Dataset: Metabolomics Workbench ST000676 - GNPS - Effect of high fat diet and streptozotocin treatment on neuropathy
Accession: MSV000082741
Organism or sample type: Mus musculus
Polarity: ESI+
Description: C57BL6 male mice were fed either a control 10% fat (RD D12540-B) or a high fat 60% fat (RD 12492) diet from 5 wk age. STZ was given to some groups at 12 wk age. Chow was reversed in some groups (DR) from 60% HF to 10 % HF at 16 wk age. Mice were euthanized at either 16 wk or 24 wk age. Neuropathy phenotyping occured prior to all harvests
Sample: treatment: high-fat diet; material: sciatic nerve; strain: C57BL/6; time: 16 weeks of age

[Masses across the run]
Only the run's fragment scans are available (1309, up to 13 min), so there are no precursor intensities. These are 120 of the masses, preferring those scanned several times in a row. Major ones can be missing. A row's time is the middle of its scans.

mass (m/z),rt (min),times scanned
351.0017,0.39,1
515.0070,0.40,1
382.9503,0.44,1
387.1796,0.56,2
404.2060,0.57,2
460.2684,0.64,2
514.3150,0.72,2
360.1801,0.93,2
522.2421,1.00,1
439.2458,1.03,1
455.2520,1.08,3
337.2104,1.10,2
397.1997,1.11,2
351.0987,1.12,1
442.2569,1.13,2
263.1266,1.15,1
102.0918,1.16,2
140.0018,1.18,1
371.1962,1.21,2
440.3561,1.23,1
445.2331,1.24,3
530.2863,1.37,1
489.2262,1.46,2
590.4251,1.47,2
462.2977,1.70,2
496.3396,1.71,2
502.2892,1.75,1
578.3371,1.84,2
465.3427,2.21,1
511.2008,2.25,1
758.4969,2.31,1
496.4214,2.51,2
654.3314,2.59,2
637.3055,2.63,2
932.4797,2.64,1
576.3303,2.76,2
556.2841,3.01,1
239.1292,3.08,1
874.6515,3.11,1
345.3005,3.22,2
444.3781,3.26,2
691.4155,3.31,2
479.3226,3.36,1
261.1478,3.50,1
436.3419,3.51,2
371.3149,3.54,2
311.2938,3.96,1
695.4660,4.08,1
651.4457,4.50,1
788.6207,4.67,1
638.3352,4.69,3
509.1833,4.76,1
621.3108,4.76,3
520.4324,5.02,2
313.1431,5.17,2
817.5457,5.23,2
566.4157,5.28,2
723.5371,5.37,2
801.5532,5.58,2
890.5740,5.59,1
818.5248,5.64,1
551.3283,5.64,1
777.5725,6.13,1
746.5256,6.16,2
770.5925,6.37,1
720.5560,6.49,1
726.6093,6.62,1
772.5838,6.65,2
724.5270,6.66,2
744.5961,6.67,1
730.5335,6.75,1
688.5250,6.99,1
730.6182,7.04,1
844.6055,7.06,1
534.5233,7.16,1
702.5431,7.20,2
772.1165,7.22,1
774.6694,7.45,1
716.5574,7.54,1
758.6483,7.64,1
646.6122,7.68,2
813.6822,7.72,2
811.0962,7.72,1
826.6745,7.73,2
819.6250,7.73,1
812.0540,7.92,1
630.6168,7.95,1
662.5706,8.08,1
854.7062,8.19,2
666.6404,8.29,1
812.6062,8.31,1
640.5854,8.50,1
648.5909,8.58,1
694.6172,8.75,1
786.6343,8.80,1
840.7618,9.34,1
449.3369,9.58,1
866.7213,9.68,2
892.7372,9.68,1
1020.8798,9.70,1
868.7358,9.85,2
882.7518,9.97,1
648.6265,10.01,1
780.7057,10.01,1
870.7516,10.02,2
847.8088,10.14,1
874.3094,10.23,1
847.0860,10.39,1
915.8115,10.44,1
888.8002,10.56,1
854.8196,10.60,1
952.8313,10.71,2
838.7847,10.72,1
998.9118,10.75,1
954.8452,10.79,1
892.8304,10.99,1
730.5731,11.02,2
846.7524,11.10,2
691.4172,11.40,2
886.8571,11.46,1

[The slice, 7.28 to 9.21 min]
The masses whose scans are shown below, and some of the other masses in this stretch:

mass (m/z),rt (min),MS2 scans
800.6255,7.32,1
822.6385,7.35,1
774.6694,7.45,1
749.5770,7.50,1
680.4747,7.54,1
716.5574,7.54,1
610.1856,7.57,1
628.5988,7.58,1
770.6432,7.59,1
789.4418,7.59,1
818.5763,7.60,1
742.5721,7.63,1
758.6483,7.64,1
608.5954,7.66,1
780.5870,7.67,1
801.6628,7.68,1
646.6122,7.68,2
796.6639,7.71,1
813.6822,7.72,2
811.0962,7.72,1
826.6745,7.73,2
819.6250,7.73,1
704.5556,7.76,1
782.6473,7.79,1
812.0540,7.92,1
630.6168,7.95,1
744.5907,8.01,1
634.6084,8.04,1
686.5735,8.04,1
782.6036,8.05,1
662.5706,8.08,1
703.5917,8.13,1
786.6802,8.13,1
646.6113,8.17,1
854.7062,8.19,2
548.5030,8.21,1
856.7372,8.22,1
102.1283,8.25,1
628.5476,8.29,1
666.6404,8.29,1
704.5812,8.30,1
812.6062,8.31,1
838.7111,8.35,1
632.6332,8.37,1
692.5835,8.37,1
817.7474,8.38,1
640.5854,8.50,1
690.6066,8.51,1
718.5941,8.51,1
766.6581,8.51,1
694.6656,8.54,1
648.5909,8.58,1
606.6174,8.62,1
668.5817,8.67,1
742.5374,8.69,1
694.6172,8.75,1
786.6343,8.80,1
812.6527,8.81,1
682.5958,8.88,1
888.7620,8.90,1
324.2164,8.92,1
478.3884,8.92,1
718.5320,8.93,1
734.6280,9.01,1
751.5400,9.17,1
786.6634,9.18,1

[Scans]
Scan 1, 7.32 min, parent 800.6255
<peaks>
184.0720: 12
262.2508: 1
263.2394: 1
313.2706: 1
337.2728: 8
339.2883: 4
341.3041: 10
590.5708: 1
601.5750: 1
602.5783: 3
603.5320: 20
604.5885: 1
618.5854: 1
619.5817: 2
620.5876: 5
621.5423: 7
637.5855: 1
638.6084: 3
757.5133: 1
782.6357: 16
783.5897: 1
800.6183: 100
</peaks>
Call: Level 3: MGDG 36:2 | C45H82O10 | [M+NH4]+.
Fragment ions: m/z 337.2728 C21H37O3+ | m/z 339.2883 C21H39O3+ | m/z 341.3041 C21H41O3+ | m/z 601.5750 C37H77O5+ loss of C8H9NO5 | m/z 602.5783 C44H74+• | m/z 603.5320 C39H71O4+ loss of C6H15NO6 | m/z 619.5817 C44H75O+ | m/z 620.5876 C44H76O+• | m/z 621.5423 C39H73O5+ loss of C6H13NO5 | m/z 638.6084 C40H80NO4+ loss of C5H6O6 | m/z 800.6183 C45H86NO10+ (precursor)

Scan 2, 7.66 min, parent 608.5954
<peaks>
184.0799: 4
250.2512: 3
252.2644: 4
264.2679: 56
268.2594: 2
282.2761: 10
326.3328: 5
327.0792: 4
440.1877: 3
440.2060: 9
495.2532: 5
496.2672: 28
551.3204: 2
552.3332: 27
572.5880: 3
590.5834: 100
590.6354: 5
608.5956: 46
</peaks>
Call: Lipid: Cer 18:1;O2/21:0 (C39H77NO3, [M+H]+).
Fragment ions: m/z 264.2679 C18H34N+ | m/z 590.5834 C39H76NO2+ loss of H2O | m/z 608.5956 C39H78NO3+ (precursor)

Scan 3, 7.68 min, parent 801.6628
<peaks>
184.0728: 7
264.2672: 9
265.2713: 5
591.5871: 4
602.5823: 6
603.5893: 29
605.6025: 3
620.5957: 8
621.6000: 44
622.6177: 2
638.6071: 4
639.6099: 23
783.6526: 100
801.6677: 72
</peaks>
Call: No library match. Formula: undetermined. Precursor loses H2O to 783.6526, C6H10O5 to 639.6099, C6H12O6 to 621.6000.

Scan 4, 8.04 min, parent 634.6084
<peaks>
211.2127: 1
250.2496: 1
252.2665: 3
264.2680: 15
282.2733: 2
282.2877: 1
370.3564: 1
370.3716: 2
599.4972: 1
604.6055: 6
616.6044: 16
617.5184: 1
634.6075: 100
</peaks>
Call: A weak lead: Cer 41:2;O2, C41H79NO3, [M+H]+.
Fragment ions: m/z 252.2665 C17H34N+ | m/z 264.2680 C18H34N+ | m/z 604.6055 C40H78NO2+ loss of CH2O | m/z 616.6044 C41H78NO2+ loss of H2O | m/z 634.6075 C41H80NO3+ (precursor)

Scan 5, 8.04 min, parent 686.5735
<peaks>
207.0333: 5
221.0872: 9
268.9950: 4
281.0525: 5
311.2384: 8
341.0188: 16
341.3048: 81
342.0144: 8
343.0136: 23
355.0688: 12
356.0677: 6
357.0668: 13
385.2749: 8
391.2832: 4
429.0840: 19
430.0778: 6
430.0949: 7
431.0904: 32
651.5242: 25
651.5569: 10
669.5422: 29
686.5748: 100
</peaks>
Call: Ion formula probably C43H76NO5+.

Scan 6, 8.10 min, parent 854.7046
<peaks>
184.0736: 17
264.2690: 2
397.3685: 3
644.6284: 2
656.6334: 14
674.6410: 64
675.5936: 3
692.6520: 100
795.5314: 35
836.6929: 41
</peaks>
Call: C50H96NO9+; most likely C50H95NO9 as [M+H]+. No structure assigned. Class: Sphingolipids. A better scan would help confirm this.
Fragment ions: m/z 656.6334 C44H82NO2+ loss of C6H14O7 | m/z 674.6410 C44H84NO3+ loss of C6H12O6 | m/z 692.6520 C44H86NO4+ loss of C6H10O5 | m/z 836.6929 C50H94NO8+ loss of H2O

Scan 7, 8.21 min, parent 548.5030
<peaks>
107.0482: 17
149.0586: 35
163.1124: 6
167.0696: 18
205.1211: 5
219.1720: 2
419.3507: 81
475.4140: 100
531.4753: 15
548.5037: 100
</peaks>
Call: [M+NH4]+ of C35H62O3; probably Irganox 1076, CCCCCCCCCCCCCCCCCCOC(=O)CCc1cc(C(C)(C)C)c(O)c(C(C)(C)C)c1 or a near isomer. Class: Fatty Acyls.
Fragment ions: m/z 107.0482 C7H7O+ | m/z 149.0586 C9H9O2+ | m/z 163.1124 C11H15O+ | m/z 167.0696 C9H11O3+ | m/z 205.1211 C13H17O2+ | m/z 419.3507 C27H47O3+ loss of C8H19N | m/z 475.4140 C31H55O3+ loss of C4H11N | m/z 531.4753 C35H63O3+ loss of NH3 | m/z 548.5037 C35H66NO3+ (precursor)

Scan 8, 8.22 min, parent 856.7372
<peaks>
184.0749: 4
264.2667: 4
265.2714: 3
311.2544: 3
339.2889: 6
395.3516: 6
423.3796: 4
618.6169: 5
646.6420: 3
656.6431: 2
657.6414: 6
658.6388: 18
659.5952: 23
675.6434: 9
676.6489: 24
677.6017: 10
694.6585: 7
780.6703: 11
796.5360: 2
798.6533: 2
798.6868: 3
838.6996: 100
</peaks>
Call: Ion formula probably C54H98NO6+. A better scan would help confirm this.
Fragment ions: m/z 339.2889 C21H39O3+ | m/z 395.3516 C25H47O3+ | m/z 618.6169 C41H80NO2+ | m/z 658.6388 C48H82+• | m/z 659.5952 C43H79O4+ loss of C11H19NO2 | m/z 675.6434 C48H83O+ loss of C6H15NO5 | m/z 676.6489 C48H84O+• | m/z 677.6017 C43H81O5+ loss of C11H17NO | m/z 838.6996 C54H94O6+•

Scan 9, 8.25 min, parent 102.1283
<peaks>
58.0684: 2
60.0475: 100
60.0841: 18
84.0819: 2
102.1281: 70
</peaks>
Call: Ion formula probably C6H16N+.

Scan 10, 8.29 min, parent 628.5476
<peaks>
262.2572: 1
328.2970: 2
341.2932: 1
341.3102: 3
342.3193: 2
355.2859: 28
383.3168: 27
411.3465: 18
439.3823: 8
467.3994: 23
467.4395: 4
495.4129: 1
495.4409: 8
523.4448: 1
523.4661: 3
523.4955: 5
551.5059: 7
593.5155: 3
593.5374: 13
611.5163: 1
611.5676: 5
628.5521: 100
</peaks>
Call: The ion is C37H74NO6+. Class: Glycerolipids. A better scan would help confirm this.
Fragment ions: m/z 355.2859 C21H39O4+ | m/z 383.3168 C23H43O4+ | m/z 411.3465 C25H47O4+ | m/z 495.4409 C31H59O4+ loss of C6H15NO2 | m/z 551.5059 C35H67O4+ loss of C2H7NO2 | m/z 593.5155 C37H69O5+ loss of H2O + NH3 | m/z 628.5521 C37H74NO6+ (precursor)

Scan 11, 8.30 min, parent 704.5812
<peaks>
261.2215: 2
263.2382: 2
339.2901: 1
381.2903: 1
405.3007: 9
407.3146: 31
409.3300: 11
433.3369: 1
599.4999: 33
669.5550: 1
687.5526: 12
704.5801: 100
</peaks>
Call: C43H78NO6+; most likely C43H74O6 as [M+NH4]+. No structure assigned. Class: Glycerolipids.
Fragment ions: m/z 261.2215 C18H29O+ | m/z 263.2382 C18H31O+ | m/z 405.3007 C25H41O4+ | m/z 407.3146 C25H43O4+ | m/z 409.3300 C25H45O4+ | m/z 599.4999 C39H67O4+ loss of C4H11NO2 | m/z 687.5526 C43H75O6+ loss of NH3 | m/z 704.5801 C43H78NO6+ (precursor)

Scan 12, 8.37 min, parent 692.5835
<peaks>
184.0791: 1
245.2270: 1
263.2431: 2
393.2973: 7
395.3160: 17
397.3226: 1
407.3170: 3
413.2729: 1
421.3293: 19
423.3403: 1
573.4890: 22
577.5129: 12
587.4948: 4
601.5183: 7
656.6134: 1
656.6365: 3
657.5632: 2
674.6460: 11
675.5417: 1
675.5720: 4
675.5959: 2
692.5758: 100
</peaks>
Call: Ion formula probably C42H78NO6+.
Fragment ions: m/z 245.2270 C18H29+ | m/z 393.2973 C24H41O4+ | m/z 395.3160 C24H43O4+ | m/z 407.3170 C25H43O4+ | m/z 421.3293 C26H45O4+ | m/z 573.4890 C37H65O4+ loss of C5H13NO2 | m/z 601.5183 C39H69O4+ loss of C3H9NO2 | m/z 692.5758 C42H78NO6+ (precursor)

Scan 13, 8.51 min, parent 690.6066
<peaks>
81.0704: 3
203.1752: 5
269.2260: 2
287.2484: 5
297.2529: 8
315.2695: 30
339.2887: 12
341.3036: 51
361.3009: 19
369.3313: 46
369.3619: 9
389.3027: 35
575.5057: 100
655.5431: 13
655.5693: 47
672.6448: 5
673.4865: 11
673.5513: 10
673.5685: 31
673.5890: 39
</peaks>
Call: The ion is C43H80NO5+. Class: Glycerolipids.
Fragment ions: m/z 315.2695 C22H35O+ | m/z 339.2887 C21H39O3+ | m/z 341.3036 C21H41O3+ | m/z 389.3027 C25H41O3+ | m/z 655.5693 C43H75O4+ loss of H2O + NH3

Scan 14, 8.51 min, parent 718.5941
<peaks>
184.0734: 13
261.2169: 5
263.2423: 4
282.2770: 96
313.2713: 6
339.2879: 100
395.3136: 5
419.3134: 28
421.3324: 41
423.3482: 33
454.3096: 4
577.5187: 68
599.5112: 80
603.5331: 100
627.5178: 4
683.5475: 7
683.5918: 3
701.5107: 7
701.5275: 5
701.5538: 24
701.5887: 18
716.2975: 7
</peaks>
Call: Ion formula probably C44H80NO6+.
Fragment ions: m/z 282.2770 C18H36NO+ | m/z 313.2713 C19H37O3+ | m/z 339.2879 C21H39O3+ | m/z 395.3136 C24H43O4+ | m/z 419.3134 C26H43O4+ | m/z 421.3324 C26H45O4+ | m/z 423.3482 C26H47O4+ | m/z 577.5187 C37H69O4+ loss of C7H11NO2 | m/z 603.5331 C39H71O4+ loss of C5H9NO2

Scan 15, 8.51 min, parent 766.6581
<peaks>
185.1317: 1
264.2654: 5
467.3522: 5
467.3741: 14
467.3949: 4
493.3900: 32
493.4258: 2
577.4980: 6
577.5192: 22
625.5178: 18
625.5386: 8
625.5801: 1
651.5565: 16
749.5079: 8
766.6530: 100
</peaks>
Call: Ion formula probably C46H88NO7+.
Fragment ions: m/z 467.3741 C28H51O5+ | m/z 493.3900 C30H53O5+ | m/z 493.4258 C31H57O4+ | m/z 577.5192 C37H69O4+ loss of C9H19NO3 | m/z 625.5386 C38H73O6+ loss of C8H15NO | m/z 651.5565 C40H75O6+ loss of C6H13NO | m/z 766.6530 C46H88NO7+ (precursor)

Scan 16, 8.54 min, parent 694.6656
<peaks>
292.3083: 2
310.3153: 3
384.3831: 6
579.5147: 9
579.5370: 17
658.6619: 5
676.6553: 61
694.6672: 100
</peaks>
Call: Reads as inorganic or metal-containing ion.

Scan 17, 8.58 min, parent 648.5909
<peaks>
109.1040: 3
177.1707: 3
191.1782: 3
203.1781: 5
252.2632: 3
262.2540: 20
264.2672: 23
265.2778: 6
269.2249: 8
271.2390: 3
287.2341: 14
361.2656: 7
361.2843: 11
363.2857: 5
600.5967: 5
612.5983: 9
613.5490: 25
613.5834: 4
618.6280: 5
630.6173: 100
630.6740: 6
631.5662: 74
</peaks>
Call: Ion formula probably C41H78NO4+. Another ion of the same compound would help confirm this.

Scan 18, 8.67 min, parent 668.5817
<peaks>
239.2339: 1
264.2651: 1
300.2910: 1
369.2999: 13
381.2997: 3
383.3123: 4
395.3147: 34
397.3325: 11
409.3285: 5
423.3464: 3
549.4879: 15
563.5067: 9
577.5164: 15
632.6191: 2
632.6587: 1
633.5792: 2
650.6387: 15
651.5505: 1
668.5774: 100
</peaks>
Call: The ion is C40H78NO6+. Class: Glycerolipids.
Fragment ions: m/z 369.2999 C22H41O4+ | m/z 381.2997 C23H41O4+ | m/z 383.3123 C23H43O4+ | m/z 395.3147 C24H43O4+ | m/z 397.3325 C24H45O4+ | m/z 409.3285 C25H45O4+ | m/z 423.3464 C26H47O4+ | m/z 549.4879 C35H65O4+ loss of C5H13NO2 | m/z 577.5164 C37H69O4+ loss of C3H9NO2 | m/z 668.5774 C40H78NO6+ (precursor)

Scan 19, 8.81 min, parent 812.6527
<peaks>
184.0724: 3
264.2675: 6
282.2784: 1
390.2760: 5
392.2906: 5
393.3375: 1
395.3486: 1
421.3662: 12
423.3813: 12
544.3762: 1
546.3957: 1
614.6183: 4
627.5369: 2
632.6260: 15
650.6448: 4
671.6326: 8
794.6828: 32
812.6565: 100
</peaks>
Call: The ion is C47H91NO7P+. Class: Glycerophospholipids.
Fragment ions: m/z 184.0724 C5H15NO4P+ | m/z 264.2675 C18H34N+ | m/z 392.2906 C20H43NO4P+ | m/z 421.3662 C27H49O3+ | m/z 423.3813 C27H51O3+ | m/z 614.6183 C42H80NO+ loss of C5H11O6P | m/z 650.6448 C42H84NO3+ loss of C5H7O4P | m/z 671.6326 C45H83O3+ loss of C2H8NO4P | m/z 812.6565 C47H91NO7P+ (precursor)

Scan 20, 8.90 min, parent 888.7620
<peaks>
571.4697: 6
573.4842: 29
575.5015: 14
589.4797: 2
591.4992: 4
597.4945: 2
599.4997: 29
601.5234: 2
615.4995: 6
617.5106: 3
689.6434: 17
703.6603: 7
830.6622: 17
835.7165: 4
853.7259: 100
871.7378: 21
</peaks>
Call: C55H102NO7+; most likely C55H98O7 as [M+NH4]+. No structure assigned. Class: Glycerolipids.
Fragment ions: m/z 571.4697 C37H63O4+ | m/z 573.4842 C37H65O4+ | m/z 575.5015 C37H67O4+ | m/z 591.4992 C37H67O5+ | m/z 599.4997 C39H67O4+ | m/z 615.4995 C39H67O5+ | m/z 689.6434 C45H85O4+ loss of C10H17NO3 | m/z 703.6603 C46H87O4+ loss of C9H15NO3 | m/z 853.7259 C55H97O6+ loss of H2O + NH3 | m/z 871.7378 C55H99O7+ loss of NH3

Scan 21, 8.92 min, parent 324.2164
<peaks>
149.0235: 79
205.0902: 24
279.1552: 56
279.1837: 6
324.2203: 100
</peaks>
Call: Ion formula probably C18H30NO4+. The call may need more than this one scan.

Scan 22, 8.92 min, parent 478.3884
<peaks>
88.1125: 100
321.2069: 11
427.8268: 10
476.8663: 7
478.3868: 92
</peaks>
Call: Ion formula probably C29H52NO4+. Class: Steroids and steroid derivatives.
Fragment ions: m/z 88.1125 C5H14N+ | m/z 321.2069 C19H29O4+ loss of C10H23N | m/z 478.3868 C29H52NO4+ (precursor)

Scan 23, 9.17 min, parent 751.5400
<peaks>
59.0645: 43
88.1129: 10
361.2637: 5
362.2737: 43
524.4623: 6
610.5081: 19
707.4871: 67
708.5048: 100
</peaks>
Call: Ion formula probably C49H76KO3+. Another ion of the same compound would help confirm this.

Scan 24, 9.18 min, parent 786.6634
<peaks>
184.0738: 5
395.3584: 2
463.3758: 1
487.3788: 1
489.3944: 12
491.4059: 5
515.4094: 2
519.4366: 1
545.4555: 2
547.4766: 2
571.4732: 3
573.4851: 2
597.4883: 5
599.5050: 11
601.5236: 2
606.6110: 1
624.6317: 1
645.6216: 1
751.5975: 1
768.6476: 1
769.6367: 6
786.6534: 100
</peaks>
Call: Formula only (level 4): ion C49H88NO6+; adduct uncertain.
Fragment ions: m/z 463.3758 C29H51O4+ | m/z 487.3788 C31H51O4+ | m/z 489.3944 C31H53O4+ | m/z 491.4059 C31H55O4+ | m/z 515.4094 C33H55O4+ | m/z 519.4366 C33H59O4+ | m/z 545.4555 C35H61O4+ | m/z 571.4732 C37H63O4+ | m/z 573.4851 C37H65O4+ | m/z 597.4883 C39H65O4+ loss of C10H23NO2 | m/z 599.5050 C39H67O4+ loss of C10H21NO2 | m/z 624.6317 C40H82NO3+ loss of C9H6O3 | m/z 768.6476 C49H86NO5+ loss of H2O | m/z 769.6367 C49H85O6+ loss of NH3 | m/z 786.6534 C49H88NO6+ (precursor)

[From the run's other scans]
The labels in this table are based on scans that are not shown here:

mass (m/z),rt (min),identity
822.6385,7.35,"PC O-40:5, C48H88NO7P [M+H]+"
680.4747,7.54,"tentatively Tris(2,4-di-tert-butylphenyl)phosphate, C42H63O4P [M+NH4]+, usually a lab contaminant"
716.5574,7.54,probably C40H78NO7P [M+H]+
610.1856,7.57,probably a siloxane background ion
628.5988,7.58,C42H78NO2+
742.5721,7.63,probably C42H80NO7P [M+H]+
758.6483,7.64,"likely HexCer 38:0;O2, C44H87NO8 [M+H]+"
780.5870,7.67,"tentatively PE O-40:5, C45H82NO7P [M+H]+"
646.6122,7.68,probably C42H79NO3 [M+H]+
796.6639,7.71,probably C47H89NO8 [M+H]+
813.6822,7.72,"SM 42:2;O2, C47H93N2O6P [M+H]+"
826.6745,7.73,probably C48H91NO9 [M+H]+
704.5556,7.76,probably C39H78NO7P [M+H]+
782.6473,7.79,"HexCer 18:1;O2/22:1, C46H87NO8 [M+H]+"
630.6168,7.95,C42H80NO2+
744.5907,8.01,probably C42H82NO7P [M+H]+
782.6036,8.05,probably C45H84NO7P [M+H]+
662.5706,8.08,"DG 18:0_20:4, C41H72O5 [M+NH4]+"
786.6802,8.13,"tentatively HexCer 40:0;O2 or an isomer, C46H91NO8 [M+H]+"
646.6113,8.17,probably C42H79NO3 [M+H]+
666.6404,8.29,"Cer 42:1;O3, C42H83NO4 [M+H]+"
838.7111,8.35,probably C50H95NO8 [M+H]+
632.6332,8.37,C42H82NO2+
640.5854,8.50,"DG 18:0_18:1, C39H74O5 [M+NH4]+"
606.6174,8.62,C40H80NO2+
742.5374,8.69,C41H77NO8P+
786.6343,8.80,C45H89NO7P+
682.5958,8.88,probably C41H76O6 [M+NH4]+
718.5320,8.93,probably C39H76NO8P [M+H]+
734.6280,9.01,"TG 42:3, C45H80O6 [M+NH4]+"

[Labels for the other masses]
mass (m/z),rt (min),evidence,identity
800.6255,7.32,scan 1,"MGDG 36:2, C45H82O10 [M+NH4]+"
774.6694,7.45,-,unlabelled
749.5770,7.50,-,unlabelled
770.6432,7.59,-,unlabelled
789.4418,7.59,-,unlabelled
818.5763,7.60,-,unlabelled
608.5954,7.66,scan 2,"Cer 18:1;O2/21:0, C39H77NO3 [M+H]+"
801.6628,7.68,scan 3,unlabelled
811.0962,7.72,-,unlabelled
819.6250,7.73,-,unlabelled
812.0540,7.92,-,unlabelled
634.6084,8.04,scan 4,"tentatively Cer 41:2;O2, C41H79NO3 [M+H]+"
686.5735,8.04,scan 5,tentatively C43H76NO5+
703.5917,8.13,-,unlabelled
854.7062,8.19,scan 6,probably C50H95NO9 [M+H]+
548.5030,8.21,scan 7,"likely Irganox 1076 or an isomer, C35H62O3 [M+NH4]+, usually a lab contaminant"
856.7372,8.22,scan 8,tentatively C54H98NO6+
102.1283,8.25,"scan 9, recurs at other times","tentatively C6H16N+ (perhaps background, or a peak's tail)"
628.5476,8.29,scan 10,probably C37H74NO6+
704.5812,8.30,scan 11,probably C43H74O6 [M+NH4]+
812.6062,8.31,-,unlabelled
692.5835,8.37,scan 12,tentatively C42H78NO6+
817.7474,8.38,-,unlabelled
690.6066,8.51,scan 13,C43H80NO5+
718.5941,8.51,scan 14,tentatively C44H80NO6+
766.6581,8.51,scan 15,tentatively C46H88NO7+
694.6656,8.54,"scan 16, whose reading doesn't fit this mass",unlabelled
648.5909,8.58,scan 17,tentatively C41H78NO4+
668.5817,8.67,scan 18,C40H78NO6+
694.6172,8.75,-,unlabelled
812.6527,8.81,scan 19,C47H91NO7P+
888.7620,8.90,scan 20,probably C55H98O7 [M+NH4]+
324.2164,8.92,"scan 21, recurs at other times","tentatively C18H30NO4+ (perhaps background, or a peak's tail)"
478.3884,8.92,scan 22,tentatively C29H52NO4+
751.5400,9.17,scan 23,tentatively C49H76KO3+
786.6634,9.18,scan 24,C49H88NO6+